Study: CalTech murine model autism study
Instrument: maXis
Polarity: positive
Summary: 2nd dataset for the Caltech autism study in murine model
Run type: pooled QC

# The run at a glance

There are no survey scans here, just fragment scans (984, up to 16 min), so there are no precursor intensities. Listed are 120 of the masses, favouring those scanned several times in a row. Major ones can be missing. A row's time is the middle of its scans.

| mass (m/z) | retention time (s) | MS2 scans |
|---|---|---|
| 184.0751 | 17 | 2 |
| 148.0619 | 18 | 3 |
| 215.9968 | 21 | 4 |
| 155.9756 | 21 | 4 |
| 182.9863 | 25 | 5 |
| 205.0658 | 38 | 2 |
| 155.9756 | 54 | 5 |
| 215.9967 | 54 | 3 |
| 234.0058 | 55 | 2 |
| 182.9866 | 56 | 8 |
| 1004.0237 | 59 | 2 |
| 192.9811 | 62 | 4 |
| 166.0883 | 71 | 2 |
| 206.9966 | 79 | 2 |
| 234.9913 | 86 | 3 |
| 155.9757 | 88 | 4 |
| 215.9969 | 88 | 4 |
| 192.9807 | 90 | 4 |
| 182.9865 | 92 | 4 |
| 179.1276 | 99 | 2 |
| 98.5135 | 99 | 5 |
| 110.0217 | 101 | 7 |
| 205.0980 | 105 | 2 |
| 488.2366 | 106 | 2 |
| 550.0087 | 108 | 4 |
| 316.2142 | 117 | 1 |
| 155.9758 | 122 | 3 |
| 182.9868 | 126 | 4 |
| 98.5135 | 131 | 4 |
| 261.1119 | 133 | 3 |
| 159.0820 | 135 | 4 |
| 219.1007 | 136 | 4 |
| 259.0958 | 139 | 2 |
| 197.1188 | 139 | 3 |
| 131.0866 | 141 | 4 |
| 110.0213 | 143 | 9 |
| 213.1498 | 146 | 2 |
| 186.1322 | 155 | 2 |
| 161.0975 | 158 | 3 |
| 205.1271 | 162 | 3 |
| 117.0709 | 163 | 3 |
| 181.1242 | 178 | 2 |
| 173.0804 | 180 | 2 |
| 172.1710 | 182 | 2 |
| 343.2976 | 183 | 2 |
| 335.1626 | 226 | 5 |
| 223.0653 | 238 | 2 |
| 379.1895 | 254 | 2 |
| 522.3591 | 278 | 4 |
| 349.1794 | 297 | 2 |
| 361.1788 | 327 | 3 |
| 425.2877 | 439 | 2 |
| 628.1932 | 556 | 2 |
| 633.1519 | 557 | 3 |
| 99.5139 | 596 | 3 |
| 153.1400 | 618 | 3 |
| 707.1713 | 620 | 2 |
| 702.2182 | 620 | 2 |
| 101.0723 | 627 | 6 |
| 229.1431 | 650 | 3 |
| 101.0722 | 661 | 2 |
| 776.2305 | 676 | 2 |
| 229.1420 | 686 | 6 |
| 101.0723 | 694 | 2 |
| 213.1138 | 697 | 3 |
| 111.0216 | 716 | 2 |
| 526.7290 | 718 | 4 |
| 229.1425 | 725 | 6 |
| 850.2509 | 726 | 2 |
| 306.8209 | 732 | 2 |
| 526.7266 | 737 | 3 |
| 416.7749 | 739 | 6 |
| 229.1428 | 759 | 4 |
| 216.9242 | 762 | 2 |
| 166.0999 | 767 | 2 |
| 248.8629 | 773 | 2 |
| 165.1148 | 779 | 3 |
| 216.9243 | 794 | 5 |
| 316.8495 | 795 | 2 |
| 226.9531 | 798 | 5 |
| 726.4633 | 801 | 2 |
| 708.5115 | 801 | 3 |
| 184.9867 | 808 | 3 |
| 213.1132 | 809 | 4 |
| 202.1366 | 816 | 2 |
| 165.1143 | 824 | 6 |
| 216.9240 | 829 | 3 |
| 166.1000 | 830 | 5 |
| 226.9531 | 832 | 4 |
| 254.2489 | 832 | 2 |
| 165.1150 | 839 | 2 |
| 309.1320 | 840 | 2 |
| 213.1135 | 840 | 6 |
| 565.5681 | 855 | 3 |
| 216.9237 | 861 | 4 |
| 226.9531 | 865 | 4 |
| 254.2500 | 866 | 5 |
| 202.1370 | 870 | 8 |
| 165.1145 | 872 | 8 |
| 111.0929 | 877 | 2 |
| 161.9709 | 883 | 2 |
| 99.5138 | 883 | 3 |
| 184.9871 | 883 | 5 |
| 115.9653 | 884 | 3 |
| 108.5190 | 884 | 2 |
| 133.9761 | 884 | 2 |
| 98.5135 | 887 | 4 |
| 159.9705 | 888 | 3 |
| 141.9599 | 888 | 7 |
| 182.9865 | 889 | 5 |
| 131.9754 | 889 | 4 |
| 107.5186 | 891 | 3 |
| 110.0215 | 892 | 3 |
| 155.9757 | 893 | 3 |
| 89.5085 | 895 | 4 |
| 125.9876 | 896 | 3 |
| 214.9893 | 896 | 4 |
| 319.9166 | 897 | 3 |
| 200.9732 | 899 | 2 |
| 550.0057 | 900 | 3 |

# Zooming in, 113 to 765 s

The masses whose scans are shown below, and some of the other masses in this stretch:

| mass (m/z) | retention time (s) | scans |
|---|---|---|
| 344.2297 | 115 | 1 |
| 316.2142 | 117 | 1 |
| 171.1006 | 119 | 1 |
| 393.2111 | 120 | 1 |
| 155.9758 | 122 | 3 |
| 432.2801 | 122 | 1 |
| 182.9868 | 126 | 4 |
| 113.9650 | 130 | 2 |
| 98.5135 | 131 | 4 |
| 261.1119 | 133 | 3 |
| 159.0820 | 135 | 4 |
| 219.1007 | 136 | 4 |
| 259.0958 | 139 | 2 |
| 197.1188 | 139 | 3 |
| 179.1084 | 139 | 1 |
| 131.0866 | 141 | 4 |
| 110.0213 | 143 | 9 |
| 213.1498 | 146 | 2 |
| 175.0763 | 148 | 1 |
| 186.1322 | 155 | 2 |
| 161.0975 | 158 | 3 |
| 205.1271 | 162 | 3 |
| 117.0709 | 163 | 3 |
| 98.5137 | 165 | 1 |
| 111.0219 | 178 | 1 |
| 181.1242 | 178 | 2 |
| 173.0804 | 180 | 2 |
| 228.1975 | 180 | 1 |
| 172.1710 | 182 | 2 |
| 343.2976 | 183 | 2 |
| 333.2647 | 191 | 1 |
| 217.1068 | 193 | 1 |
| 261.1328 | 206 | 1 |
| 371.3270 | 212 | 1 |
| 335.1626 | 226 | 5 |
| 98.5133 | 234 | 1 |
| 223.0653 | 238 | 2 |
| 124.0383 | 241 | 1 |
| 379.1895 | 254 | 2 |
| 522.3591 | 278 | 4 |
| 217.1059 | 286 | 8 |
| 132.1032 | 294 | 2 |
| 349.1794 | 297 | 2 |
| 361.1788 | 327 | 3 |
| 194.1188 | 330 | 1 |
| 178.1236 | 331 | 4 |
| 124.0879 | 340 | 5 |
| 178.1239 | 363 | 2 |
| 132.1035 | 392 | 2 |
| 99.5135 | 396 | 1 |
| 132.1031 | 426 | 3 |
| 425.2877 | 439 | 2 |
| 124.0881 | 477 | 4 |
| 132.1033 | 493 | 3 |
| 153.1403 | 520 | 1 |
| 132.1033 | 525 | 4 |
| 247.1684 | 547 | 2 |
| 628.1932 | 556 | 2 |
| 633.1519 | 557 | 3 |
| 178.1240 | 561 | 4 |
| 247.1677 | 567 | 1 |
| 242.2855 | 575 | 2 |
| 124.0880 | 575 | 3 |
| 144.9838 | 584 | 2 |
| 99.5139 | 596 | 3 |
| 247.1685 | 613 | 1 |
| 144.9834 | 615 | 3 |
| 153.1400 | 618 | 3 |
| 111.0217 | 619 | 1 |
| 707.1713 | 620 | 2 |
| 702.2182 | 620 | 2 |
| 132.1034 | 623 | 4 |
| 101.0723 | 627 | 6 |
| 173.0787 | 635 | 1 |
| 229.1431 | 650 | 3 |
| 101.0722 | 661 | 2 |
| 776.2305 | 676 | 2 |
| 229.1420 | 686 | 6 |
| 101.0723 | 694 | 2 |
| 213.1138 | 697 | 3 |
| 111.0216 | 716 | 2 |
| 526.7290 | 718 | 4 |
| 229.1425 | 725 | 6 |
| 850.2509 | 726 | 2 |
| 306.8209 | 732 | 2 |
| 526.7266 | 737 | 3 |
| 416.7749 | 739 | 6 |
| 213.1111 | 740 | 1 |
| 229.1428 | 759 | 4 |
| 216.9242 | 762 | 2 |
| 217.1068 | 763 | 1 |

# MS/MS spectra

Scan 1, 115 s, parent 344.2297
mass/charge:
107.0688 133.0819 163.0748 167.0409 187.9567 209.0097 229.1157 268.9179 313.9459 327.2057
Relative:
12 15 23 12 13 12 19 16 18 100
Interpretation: Tentative composition C14H34NO8+. This scan alone may not settle the call.

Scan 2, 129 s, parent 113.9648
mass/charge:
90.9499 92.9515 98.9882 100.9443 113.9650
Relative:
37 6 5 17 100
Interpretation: Probably not a sample metabolite as such: iron adduct ion, FeC2H4NO+. This scan alone may not settle the call.

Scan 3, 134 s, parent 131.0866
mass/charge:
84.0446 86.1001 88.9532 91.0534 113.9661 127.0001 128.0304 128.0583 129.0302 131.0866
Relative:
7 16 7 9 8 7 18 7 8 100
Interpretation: The ion is C10H11+. This scan alone may not settle the call.

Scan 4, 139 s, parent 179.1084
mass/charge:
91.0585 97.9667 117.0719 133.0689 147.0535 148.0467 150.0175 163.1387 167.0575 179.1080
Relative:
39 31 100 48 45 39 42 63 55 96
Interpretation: Unassigned.

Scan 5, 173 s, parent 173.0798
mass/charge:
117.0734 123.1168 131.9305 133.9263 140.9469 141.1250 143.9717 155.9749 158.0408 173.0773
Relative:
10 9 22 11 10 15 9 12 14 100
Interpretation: No annotation.

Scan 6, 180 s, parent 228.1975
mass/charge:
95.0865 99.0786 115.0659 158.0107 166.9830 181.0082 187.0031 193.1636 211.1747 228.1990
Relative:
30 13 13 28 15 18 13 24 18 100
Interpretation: No confident match or formula.

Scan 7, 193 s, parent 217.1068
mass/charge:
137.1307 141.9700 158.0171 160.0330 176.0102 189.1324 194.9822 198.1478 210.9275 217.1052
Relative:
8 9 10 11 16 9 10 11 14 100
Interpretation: Tentative composition C10H17O5+. This ion alone may not settle the call.

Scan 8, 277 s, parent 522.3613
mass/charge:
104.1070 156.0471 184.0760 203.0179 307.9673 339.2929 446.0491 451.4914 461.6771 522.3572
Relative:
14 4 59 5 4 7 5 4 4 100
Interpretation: Formula candidates: C26H52NO9+, score 0.55. If right, neutral C26H51NO9, [M+H]+. If C26H52NO9+: assigned product ions: 203.0179 C7H7O7+, 184.0760 C12H10NO+, 104.1070 C5H14NO+.

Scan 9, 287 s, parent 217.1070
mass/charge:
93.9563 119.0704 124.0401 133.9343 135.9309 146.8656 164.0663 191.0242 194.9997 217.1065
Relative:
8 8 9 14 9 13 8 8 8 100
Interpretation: Unknown.

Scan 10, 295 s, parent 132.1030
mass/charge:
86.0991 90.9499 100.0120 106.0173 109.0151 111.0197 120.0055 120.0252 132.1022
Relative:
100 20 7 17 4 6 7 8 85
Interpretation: Tentative composition C6H14NO2+. This scan alone may not settle the call.

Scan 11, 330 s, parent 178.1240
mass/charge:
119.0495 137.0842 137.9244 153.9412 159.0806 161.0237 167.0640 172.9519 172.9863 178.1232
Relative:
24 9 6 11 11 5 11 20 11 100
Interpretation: The ion is C11H16NO+. This scan alone may not settle the call.

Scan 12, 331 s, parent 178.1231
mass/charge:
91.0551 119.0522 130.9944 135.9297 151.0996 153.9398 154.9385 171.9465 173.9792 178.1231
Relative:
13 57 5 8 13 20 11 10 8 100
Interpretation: Ion C11H16NO+, likely [M+H]+ of C11H15NO; structure open.

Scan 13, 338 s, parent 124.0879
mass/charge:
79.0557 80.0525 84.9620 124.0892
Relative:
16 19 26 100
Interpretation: Tentative composition C6H10N3+. This scan alone may not settle the call.

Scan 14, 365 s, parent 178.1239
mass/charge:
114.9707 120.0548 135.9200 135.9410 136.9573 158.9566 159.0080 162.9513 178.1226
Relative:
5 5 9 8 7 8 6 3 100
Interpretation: Tentative composition C11H16NO+. This scan alone may not settle the call.

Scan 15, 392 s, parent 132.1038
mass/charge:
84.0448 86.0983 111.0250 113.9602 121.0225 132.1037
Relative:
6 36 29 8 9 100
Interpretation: Mass differences fit CH2O2 to 86.0983.

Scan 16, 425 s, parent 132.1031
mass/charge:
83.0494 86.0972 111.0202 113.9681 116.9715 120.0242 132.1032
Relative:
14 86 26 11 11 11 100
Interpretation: Mass differences fit CH2O2 to 86.0972.

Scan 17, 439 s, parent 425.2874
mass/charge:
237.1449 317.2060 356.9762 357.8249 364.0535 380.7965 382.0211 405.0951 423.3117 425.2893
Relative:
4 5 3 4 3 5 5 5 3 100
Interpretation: Tentative composition C22H42NaO6+. This ion alone may not settle the call.

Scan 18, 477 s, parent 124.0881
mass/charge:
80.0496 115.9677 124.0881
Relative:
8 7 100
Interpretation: Ion C6H10N3+, likely [M+H]+ of C6H9N3; structure open.
Fragment ions: 124.0881 = C6H10N3+ precursor; 80.0496 = C5H6N+
Structure candidates for C6H9N3 [M+H]+, most likely first: benzene-1,3,5-triamine, Nc1cc(N)cc(N)c1, p=0.14; benzene-1,2,4-triamine, Nc1ccc(N)c(N)c1, p=0.06; benzene-1,2,3-triamine, Nc1cccc(N)c1N, p=0.04; something else, p=0.76

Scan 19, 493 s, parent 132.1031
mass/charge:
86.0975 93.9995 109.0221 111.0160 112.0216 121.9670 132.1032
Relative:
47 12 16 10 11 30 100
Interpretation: Mass differences fit CH2O2 to 86.0975.

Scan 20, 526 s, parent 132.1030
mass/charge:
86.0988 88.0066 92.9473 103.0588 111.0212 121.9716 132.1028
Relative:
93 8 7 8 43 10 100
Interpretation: Tentative composition C6H14NO2+. This scan alone may not settle the call.

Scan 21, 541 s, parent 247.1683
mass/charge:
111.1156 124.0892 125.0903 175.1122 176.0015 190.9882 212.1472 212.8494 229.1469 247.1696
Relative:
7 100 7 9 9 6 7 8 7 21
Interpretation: Tentative composition C16H23O2+.
Fragment ions: 247.1696 = C16H23O2+ precursor; 175.1122 = C12H15O+; 111.1156 = C8H15+

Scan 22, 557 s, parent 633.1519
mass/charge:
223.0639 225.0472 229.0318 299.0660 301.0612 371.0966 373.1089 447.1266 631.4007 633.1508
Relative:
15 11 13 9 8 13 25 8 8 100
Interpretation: Formula candidates: C32H29N2O10S+, score 0.55. If right, neutral C32H28N2O10S, [M+H]+. If C32H29N2O10S+: fragments: 299.0660 C15H11N2O5+, 229.0318 C13H9O2S+, 225.0472 C13H9N2S+, 223.0639 C8H15O5S+.

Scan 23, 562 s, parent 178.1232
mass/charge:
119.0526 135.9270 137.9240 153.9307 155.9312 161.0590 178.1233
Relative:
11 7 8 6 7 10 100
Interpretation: The ion is C11H16NO+. This scan alone may not settle the call.

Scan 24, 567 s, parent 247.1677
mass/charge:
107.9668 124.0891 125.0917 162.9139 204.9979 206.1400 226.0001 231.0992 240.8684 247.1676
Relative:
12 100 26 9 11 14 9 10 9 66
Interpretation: Tentative composition C12H19N6+. This scan alone may not settle the call. Much of the strong signal is not assigned to this ion.

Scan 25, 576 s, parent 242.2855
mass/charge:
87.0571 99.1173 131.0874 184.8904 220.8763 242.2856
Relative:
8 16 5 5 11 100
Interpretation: Tentative composition C16H36N+.

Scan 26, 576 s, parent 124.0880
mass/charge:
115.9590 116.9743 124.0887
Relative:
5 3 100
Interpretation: Tentative composition C4H15NOP+. May be an in-source fragment.

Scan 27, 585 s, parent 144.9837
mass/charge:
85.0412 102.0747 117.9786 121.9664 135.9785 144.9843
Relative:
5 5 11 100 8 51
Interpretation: Tentative composition C5H2N2NaS+. Much of the strong signal is not assigned to this ion.

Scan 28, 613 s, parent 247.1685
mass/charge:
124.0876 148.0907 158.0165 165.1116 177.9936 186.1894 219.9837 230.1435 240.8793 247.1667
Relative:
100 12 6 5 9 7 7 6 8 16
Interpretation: The ion is C12H19N6+. This scan alone may not settle the call.
Fragment ions: 247.1667 = C12H19N6+ precursor; 124.0876 = C6H10N3+

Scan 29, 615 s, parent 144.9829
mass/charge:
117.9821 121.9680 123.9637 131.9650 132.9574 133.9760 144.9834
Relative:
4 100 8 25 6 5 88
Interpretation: Probably not a sample metabolite as such: chromium adduct ion, CrC2H7NO3+.

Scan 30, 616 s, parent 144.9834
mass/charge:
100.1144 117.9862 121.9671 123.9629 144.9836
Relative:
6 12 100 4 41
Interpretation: Tentative composition C5H2N2NaS+. Much of the strong signal is not assigned to this ion.

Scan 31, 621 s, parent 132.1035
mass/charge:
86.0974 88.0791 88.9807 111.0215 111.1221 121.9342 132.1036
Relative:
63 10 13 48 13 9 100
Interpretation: Mass differences fit CH2O2 to 86.0974.

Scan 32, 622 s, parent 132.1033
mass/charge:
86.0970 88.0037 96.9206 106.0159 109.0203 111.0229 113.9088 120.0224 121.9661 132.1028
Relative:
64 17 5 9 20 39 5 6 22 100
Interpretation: Mass differences fit CH2O2 to 86.0970.

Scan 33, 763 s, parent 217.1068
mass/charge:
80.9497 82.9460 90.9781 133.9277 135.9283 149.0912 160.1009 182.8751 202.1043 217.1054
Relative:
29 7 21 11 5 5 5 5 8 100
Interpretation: Reads as inorganic or metal-containing ion.

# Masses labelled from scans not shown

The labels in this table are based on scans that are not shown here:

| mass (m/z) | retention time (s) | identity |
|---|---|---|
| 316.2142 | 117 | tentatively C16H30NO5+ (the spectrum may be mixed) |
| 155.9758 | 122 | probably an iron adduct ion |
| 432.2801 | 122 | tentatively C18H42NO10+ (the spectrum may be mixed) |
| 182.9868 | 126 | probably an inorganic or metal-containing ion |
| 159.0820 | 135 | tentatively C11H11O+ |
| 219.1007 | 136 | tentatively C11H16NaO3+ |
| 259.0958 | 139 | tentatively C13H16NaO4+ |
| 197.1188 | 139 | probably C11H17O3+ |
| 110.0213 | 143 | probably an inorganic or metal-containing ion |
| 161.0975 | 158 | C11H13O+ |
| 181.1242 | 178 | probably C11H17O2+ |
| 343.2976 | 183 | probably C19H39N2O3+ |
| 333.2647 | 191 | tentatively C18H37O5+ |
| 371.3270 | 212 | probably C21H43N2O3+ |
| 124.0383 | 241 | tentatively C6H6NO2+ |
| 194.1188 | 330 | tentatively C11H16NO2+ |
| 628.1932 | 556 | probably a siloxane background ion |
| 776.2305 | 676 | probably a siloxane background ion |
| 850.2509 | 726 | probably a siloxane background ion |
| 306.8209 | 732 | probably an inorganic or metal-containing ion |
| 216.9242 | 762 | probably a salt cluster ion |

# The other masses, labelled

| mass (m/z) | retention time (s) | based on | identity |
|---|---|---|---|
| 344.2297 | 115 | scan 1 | tentatively C14H34NO8+ |
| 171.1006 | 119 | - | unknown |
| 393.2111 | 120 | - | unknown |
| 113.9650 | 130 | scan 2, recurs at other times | probably an iron adduct ion (perhaps background, or a peak's tail) |
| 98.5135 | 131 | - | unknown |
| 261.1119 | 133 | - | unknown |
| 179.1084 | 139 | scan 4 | unknown |
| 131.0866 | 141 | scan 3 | probably C10H11+ |
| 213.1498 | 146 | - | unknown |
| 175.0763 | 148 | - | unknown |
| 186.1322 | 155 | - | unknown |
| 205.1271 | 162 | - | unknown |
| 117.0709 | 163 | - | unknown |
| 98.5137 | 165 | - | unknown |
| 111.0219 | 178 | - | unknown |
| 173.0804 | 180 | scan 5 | unknown |
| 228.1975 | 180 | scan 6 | unknown |
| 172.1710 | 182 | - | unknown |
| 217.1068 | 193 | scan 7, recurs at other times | tentatively C10H17O5+ (perhaps background, or a peak's tail) |
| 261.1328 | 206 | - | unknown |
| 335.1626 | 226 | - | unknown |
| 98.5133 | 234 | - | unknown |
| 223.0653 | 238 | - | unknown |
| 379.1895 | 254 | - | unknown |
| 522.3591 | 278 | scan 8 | unknown |
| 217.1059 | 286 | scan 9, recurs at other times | unknown (perhaps background, or a peak's tail) |
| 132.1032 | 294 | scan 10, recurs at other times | tentatively C6H14NO2+ (perhaps background, or a peak's tail) |
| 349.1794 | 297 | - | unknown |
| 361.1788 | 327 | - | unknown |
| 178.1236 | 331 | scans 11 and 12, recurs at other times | probably C11H15NO [M+H]+ (perhaps background, or a peak's tail) |
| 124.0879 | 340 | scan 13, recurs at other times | tentatively C6H10N3+ (perhaps background, or a peak's tail) |
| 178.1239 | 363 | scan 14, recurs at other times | tentatively C11H16NO+ (perhaps background, or a peak's tail) |
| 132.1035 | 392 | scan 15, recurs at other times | unknown (perhaps background, or a peak's tail) |
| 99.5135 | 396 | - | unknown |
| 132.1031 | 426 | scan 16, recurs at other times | unknown (perhaps background, or a peak's tail) |
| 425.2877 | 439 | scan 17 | tentatively C22H42NaO6+ |
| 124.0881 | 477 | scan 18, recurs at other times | probably C6H9N3 [M+H]+ (perhaps background, or a peak's tail) |
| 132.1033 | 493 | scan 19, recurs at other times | unknown (perhaps background, or a peak's tail) |
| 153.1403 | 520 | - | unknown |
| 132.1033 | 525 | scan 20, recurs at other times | tentatively C6H14NO2+ (perhaps background, or a peak's tail) |
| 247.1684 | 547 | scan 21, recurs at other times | tentatively C16H23O2+ (perhaps background, or a peak's tail) |
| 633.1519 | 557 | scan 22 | unknown |
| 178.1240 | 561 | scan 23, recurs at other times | probably C11H16NO+ (perhaps background, or a peak's tail) |
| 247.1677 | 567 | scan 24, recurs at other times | tentatively C12H19N6+ (the spectrum may be mixed) (perhaps background, or a peak's tail) |
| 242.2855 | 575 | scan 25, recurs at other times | tentatively C16H36N+ (perhaps background, or a peak's tail) |
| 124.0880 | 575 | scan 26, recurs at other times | tentatively C4H15NOP+ (perhaps background, or a peak's tail) |
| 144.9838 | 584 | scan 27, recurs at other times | tentatively C5H2N2NaS+ (the spectrum may be mixed) (perhaps background, or a peak's tail) |
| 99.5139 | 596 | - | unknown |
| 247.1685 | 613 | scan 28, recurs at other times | probably C12H19N6+ (perhaps background, or a peak's tail) |
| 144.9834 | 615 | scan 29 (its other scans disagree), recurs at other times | probably a chromium adduct ion (perhaps background, or a peak's tail) |
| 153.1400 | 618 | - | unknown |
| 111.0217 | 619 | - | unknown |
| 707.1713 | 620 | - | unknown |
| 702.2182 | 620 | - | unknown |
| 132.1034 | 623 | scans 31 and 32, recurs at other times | unknown (perhaps background, or a peak's tail) |
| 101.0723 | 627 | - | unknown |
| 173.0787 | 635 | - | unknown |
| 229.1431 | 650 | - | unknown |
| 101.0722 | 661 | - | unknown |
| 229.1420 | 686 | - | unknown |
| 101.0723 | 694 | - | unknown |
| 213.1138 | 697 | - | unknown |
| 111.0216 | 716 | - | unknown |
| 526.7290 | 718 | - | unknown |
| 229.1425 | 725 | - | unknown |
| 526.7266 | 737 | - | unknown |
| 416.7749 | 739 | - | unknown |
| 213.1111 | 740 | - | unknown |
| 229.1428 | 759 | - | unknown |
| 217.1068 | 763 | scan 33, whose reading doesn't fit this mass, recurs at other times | unknown (perhaps background, or a peak's tail) |